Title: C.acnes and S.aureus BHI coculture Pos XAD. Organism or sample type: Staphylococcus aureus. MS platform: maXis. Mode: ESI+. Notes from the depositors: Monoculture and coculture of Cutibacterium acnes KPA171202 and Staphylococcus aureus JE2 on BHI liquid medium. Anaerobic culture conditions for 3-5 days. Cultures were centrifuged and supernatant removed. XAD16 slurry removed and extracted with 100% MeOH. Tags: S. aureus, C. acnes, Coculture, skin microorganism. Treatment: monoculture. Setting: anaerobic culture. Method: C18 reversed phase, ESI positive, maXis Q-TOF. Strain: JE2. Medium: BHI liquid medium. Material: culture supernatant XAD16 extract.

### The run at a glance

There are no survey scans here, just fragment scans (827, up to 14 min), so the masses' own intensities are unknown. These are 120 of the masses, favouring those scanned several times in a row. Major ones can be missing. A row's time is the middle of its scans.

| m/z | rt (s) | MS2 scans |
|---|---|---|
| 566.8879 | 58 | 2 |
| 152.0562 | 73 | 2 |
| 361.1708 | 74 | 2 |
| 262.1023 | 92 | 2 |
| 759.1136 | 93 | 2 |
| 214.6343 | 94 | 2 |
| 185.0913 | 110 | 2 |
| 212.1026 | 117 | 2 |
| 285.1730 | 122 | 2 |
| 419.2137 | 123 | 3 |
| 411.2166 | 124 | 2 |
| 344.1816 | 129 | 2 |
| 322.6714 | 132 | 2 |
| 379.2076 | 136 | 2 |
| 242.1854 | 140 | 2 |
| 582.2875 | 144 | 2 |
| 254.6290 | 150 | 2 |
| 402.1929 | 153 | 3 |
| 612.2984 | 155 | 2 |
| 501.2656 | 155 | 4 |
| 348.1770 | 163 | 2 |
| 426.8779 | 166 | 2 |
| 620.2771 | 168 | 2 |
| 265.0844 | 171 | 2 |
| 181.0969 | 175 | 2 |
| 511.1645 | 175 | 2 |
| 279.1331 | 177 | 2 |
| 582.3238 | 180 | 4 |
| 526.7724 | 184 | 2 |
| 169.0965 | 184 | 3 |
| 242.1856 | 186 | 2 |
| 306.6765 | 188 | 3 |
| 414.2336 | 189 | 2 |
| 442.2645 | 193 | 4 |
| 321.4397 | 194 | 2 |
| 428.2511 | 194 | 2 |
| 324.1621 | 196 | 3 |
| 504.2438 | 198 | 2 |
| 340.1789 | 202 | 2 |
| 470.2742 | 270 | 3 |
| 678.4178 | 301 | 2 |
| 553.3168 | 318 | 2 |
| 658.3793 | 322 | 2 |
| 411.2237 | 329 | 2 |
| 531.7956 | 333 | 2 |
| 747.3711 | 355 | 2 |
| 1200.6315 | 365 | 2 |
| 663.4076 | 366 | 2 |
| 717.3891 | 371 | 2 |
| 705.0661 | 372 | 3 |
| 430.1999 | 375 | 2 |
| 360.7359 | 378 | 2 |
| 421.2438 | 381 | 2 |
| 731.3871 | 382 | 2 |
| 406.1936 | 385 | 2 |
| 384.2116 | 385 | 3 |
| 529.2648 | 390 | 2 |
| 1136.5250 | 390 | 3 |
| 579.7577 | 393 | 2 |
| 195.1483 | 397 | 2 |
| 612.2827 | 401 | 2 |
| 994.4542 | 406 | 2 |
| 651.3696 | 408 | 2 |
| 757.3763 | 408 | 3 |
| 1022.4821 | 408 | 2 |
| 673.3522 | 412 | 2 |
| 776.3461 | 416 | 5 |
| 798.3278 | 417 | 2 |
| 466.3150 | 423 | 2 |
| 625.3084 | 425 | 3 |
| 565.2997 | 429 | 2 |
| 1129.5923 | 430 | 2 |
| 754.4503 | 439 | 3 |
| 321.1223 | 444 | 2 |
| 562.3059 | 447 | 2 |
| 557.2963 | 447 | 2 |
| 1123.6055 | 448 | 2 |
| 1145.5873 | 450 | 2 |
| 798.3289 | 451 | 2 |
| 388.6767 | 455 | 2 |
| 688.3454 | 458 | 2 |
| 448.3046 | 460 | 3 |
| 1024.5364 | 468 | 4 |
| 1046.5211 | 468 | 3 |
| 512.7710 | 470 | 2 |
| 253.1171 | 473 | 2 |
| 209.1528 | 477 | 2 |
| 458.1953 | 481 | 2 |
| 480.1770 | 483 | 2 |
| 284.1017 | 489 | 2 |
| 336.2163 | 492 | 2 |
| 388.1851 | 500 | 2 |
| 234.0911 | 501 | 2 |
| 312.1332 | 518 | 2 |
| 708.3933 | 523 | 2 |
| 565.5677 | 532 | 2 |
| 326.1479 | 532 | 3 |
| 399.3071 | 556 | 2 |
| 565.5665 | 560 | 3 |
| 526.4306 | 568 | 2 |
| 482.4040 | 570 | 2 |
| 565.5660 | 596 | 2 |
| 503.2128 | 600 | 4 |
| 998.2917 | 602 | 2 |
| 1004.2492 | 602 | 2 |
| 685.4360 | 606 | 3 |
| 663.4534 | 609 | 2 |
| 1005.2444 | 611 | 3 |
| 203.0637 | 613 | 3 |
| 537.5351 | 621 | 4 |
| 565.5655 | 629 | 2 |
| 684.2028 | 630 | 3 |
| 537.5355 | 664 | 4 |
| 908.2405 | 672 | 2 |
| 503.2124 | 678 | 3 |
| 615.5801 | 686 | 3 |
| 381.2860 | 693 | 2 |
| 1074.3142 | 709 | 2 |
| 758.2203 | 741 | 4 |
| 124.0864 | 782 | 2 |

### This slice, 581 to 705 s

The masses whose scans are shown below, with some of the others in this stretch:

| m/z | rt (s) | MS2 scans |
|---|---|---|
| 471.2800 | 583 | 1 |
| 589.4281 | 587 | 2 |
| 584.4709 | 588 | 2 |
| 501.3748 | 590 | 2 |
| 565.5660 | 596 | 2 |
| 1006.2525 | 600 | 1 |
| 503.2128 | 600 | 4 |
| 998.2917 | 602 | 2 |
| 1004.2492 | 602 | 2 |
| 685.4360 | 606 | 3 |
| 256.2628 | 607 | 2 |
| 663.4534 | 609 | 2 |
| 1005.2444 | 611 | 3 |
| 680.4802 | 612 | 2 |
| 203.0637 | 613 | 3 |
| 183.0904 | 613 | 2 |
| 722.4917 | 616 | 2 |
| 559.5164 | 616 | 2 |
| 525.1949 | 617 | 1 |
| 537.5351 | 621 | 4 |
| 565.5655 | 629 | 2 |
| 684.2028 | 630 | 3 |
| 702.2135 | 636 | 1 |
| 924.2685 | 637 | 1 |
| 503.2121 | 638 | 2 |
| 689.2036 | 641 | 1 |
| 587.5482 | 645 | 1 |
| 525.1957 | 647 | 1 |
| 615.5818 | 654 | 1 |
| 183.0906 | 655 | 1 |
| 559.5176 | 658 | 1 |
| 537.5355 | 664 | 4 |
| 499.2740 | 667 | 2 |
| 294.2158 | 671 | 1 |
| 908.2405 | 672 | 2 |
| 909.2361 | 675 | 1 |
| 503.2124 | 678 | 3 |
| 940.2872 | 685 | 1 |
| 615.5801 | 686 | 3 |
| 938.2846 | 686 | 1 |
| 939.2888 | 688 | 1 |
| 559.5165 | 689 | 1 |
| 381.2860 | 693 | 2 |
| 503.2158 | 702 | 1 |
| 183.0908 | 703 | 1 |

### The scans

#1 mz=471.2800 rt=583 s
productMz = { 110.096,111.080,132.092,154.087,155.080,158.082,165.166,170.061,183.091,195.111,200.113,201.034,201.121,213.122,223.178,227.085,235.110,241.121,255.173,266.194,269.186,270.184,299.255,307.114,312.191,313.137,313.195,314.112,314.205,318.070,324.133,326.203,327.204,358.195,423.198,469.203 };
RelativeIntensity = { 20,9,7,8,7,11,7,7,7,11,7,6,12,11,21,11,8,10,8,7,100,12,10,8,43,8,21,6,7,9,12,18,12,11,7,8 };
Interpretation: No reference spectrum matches. Formula: undetermined. By mass alone: 111.080 C7H11O+, 110.096 C7H12N+.

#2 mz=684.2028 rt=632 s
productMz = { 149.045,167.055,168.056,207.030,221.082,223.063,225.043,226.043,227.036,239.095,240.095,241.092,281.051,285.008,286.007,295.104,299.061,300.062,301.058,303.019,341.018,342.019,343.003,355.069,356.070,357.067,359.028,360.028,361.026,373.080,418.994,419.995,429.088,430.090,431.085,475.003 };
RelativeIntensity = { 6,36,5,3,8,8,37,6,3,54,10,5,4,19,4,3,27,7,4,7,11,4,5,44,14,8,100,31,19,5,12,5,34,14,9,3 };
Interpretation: Reads as siloxane background ion.

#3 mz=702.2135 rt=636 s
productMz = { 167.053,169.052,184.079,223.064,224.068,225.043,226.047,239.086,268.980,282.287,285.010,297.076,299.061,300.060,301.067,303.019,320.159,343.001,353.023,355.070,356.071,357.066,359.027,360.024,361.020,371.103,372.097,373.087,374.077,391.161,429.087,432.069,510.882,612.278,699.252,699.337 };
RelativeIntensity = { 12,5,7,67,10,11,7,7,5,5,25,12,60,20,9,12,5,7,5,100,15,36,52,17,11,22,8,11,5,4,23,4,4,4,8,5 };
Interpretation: Reads as siloxane background ion.

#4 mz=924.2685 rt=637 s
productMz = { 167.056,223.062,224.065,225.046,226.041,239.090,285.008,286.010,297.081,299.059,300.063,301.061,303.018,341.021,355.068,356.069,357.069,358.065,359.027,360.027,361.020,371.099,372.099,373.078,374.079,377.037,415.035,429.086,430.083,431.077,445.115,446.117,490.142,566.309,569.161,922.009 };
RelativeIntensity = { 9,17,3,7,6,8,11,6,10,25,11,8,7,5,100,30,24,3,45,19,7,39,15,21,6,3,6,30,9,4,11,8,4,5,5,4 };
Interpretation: Reads as siloxane background ion.

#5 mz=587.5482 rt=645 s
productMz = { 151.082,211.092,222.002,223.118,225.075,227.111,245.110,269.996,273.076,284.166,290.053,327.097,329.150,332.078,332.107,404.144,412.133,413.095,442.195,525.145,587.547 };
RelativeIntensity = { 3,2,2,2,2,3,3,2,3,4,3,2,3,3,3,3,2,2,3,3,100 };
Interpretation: Ion formula probably C36H72N2NaO2+. Another ion of the same compound would help confirm this.

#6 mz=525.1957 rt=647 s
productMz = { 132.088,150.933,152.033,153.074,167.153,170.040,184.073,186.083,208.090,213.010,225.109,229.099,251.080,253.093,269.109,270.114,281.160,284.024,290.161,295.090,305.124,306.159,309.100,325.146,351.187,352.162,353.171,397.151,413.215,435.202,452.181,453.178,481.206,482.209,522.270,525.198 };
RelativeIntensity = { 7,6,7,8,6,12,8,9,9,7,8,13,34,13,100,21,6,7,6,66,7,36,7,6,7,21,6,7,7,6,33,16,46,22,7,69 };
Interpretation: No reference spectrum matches. Formula: undetermined. Mass differences fit CO2 to 481.206. By mass alone: 167.153 C10H19N2+.

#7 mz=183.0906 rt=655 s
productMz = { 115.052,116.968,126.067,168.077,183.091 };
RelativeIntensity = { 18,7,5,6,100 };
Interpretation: Ion formula probably C12H11N2+.

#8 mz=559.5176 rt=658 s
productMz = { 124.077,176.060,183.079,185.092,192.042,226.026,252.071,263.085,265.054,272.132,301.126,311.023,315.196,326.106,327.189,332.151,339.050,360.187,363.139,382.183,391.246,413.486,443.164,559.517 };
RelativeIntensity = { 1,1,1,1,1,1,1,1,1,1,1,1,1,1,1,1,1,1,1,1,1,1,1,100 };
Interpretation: The ion is C34H68N2NaO2+. Another ion of the same compound would help confirm this.

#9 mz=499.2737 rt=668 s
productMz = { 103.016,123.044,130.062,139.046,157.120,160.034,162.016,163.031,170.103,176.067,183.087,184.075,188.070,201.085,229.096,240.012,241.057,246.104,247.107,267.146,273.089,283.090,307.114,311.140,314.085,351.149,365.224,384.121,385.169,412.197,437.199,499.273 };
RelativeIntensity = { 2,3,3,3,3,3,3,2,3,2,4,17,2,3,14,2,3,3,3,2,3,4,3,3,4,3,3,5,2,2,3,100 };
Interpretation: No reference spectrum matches. Formula: undetermined. By mass alone: 170.103 C6H12N5O+, 123.044 C7H7O2+.

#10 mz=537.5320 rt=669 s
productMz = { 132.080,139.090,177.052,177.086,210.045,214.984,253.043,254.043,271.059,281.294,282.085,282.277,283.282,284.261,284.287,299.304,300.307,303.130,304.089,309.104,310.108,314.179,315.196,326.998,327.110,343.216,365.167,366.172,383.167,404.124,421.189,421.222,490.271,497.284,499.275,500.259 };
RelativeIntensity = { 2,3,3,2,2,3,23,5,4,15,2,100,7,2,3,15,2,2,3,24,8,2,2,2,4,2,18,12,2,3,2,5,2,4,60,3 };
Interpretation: Likely N-[2-(hexadecanoylamino)ethyl]hexadecanamide, CCCCCCCCCCCCCCCC(=O)NCCNC(=O)CCCCCCCCCCCCCCC or a close isomer (C34H68N2O2, [M+H]+). Much of the strong signal is not assigned to this ion.

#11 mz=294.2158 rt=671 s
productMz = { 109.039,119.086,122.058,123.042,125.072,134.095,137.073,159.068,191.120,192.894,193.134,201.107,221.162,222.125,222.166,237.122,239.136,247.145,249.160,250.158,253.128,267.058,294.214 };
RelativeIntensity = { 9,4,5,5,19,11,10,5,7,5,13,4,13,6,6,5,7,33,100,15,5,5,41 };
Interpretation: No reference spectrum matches. Formula: undetermined. By mass alone: 134.095 C9H12N+, 109.039 C5H5N2O+.

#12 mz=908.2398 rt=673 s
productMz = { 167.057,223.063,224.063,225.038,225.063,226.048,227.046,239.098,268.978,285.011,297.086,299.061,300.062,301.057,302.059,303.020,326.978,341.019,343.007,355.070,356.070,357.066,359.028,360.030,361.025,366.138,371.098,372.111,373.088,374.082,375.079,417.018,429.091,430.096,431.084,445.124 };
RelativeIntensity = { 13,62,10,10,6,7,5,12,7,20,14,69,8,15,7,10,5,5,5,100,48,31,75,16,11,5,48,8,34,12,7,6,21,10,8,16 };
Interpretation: Reads as siloxane background ion.

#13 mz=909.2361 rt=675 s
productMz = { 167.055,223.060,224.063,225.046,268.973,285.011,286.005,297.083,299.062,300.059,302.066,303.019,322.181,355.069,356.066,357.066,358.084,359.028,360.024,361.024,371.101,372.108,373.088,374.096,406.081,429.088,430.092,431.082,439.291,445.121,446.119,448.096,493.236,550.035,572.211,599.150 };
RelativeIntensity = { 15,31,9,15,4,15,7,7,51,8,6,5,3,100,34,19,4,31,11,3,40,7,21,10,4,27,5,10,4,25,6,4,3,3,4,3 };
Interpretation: Reads as siloxane background ion.

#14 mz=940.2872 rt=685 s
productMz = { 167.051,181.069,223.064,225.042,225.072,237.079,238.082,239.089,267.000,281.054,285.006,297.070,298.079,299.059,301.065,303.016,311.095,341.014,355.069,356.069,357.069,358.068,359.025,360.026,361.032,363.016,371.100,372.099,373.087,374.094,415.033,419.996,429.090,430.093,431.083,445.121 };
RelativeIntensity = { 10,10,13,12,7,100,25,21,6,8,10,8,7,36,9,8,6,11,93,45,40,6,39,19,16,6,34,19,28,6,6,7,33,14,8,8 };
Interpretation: Reads as siloxane background ion.

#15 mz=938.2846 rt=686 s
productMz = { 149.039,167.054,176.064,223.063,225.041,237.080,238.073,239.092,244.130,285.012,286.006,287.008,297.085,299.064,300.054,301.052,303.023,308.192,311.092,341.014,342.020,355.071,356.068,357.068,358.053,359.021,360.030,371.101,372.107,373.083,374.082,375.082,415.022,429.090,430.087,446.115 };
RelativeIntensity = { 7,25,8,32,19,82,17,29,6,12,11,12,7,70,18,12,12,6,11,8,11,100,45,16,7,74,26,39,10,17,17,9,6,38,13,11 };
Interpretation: Reads as siloxane background ion.

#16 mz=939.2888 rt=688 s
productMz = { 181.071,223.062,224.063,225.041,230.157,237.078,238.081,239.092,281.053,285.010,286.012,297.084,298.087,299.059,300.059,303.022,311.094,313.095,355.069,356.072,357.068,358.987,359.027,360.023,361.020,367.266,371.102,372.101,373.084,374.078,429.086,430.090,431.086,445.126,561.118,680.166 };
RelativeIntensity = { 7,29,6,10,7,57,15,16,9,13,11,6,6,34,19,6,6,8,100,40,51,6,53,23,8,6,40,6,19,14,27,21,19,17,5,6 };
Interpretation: Reads as siloxane background ion.

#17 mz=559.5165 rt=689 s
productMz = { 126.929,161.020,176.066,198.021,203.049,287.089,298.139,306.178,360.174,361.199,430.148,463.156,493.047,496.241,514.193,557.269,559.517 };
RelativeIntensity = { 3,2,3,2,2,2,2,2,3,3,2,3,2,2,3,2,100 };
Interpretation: Ion formula probably C34H68N2NaO2+. Another ion of the same compound would help confirm this.

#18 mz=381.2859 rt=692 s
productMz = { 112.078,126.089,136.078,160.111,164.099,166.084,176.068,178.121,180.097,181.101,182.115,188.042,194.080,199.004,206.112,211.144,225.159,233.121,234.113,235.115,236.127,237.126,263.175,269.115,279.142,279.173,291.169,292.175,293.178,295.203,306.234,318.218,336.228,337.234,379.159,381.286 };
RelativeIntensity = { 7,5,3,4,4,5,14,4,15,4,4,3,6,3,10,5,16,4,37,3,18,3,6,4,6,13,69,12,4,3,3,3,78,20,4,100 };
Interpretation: Likely formula C20H36N4O3 ([M+H]+, ion C20H37N4O3+).

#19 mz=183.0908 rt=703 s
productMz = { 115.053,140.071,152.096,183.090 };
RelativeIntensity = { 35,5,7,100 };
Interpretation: Likely formula C12H10N2 ([M+H]+, ion C12H11N2+).
Peak formulas, by exact mass:
- 115.053 C9H7+
- 183.090 precursor
Candidates for C12H10N2 [M+H]+, with the chance of each:
- 0.36 Harman, Cc1nccc2c1[nH]c1ccccc12
- 0.64 something else

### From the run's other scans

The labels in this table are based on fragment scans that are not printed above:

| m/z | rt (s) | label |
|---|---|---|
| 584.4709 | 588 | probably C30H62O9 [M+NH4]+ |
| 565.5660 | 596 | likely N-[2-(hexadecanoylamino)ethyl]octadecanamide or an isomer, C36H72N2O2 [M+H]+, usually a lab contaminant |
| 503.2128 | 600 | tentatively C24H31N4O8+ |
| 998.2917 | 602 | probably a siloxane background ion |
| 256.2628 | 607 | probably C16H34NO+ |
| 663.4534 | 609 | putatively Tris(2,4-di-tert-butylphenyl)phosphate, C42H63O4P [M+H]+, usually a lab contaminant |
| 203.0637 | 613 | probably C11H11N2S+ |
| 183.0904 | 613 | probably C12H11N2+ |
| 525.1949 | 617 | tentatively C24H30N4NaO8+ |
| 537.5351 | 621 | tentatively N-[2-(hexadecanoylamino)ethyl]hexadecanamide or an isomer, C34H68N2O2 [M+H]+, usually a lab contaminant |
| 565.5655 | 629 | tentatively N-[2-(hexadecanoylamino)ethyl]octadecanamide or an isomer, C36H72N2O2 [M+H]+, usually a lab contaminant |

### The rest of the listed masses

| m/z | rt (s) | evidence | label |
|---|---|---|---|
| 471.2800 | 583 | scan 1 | unassigned |
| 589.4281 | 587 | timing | probably [M+Na]+ of the molecule that gives 584.4709 (C30H62O9) |
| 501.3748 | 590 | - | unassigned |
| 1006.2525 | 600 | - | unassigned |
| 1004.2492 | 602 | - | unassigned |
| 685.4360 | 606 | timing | probably [M+Na]+ of the molecule that gives 663.4534 (putatively Tris(2,4-di-tert-butylphenyl)phosphate), usually a lab contaminant |
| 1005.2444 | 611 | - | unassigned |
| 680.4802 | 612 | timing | probably [M+NH4]+ of the molecule that gives 663.4534 (putatively Tris(2,4-di-tert-butylphenyl)phosphate), usually a lab contaminant |
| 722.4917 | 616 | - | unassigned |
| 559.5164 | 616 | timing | probably [M+Na]+ of the molecule that gives 537.5351 (tentatively N-[2-(hexadecanoylamino)ethyl]hexadecanamide or an isomer), usually a lab contaminant |
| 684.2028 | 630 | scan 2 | probably a siloxane background ion |
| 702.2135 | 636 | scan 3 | probably a siloxane background ion |
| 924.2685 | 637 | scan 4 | probably a siloxane background ion |
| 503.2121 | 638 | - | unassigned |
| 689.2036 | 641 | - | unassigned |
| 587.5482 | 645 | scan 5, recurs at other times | tentatively C36H72N2NaO2+ (perhaps background, or a peak's tail) |
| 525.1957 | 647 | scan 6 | unassigned |
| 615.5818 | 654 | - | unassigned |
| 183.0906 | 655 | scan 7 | tentatively C12H11N2+ |
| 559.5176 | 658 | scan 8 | probably C34H68N2NaO2+ |
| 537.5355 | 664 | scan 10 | likely N-[2-(hexadecanoylamino)ethyl]hexadecanamide or an isomer, C34H68N2O2 [M+H]+ (the spectrum may be mixed), usually a lab contaminant |
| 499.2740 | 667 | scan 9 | unassigned |
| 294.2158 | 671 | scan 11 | unassigned |
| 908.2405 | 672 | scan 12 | probably a siloxane background ion |
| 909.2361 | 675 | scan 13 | probably a siloxane background ion |
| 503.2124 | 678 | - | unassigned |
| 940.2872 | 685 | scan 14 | probably a siloxane background ion |
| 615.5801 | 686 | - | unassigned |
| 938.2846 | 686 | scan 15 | probably a siloxane background ion |
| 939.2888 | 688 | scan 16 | probably a siloxane background ion |
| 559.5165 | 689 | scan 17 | tentatively C34H68N2NaO2+ |
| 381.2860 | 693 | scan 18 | probably C20H36N4O3 [M+H]+ |
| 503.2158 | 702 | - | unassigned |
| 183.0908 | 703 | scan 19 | probably C12H10N2 [M+H]+ |

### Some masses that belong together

- At 588 s, 2 masses probably come from one molecule, C30H62O9: 584.4709 [M+NH4]+ and 589.4281 [M+Na]+.
- At 609 s, 3 masses probably come from one molecule, putatively Tris(2,4-di-tert-butylphenyl)phosphate (C42H63O4P), usually a lab contaminant: 663.4534 [M+H]+, 685.4360 [M+Na]+ and 680.4802 [M+NH4]+.
- At 621 s, 2 masses probably come from one molecule, tentatively N-[2-(hexadecanoylamino)ethyl]hexadecanamide or an isomer (C34H68N2O2), usually a lab contaminant: 537.5351 [M+H]+ and 559.5164 [M+Na]+.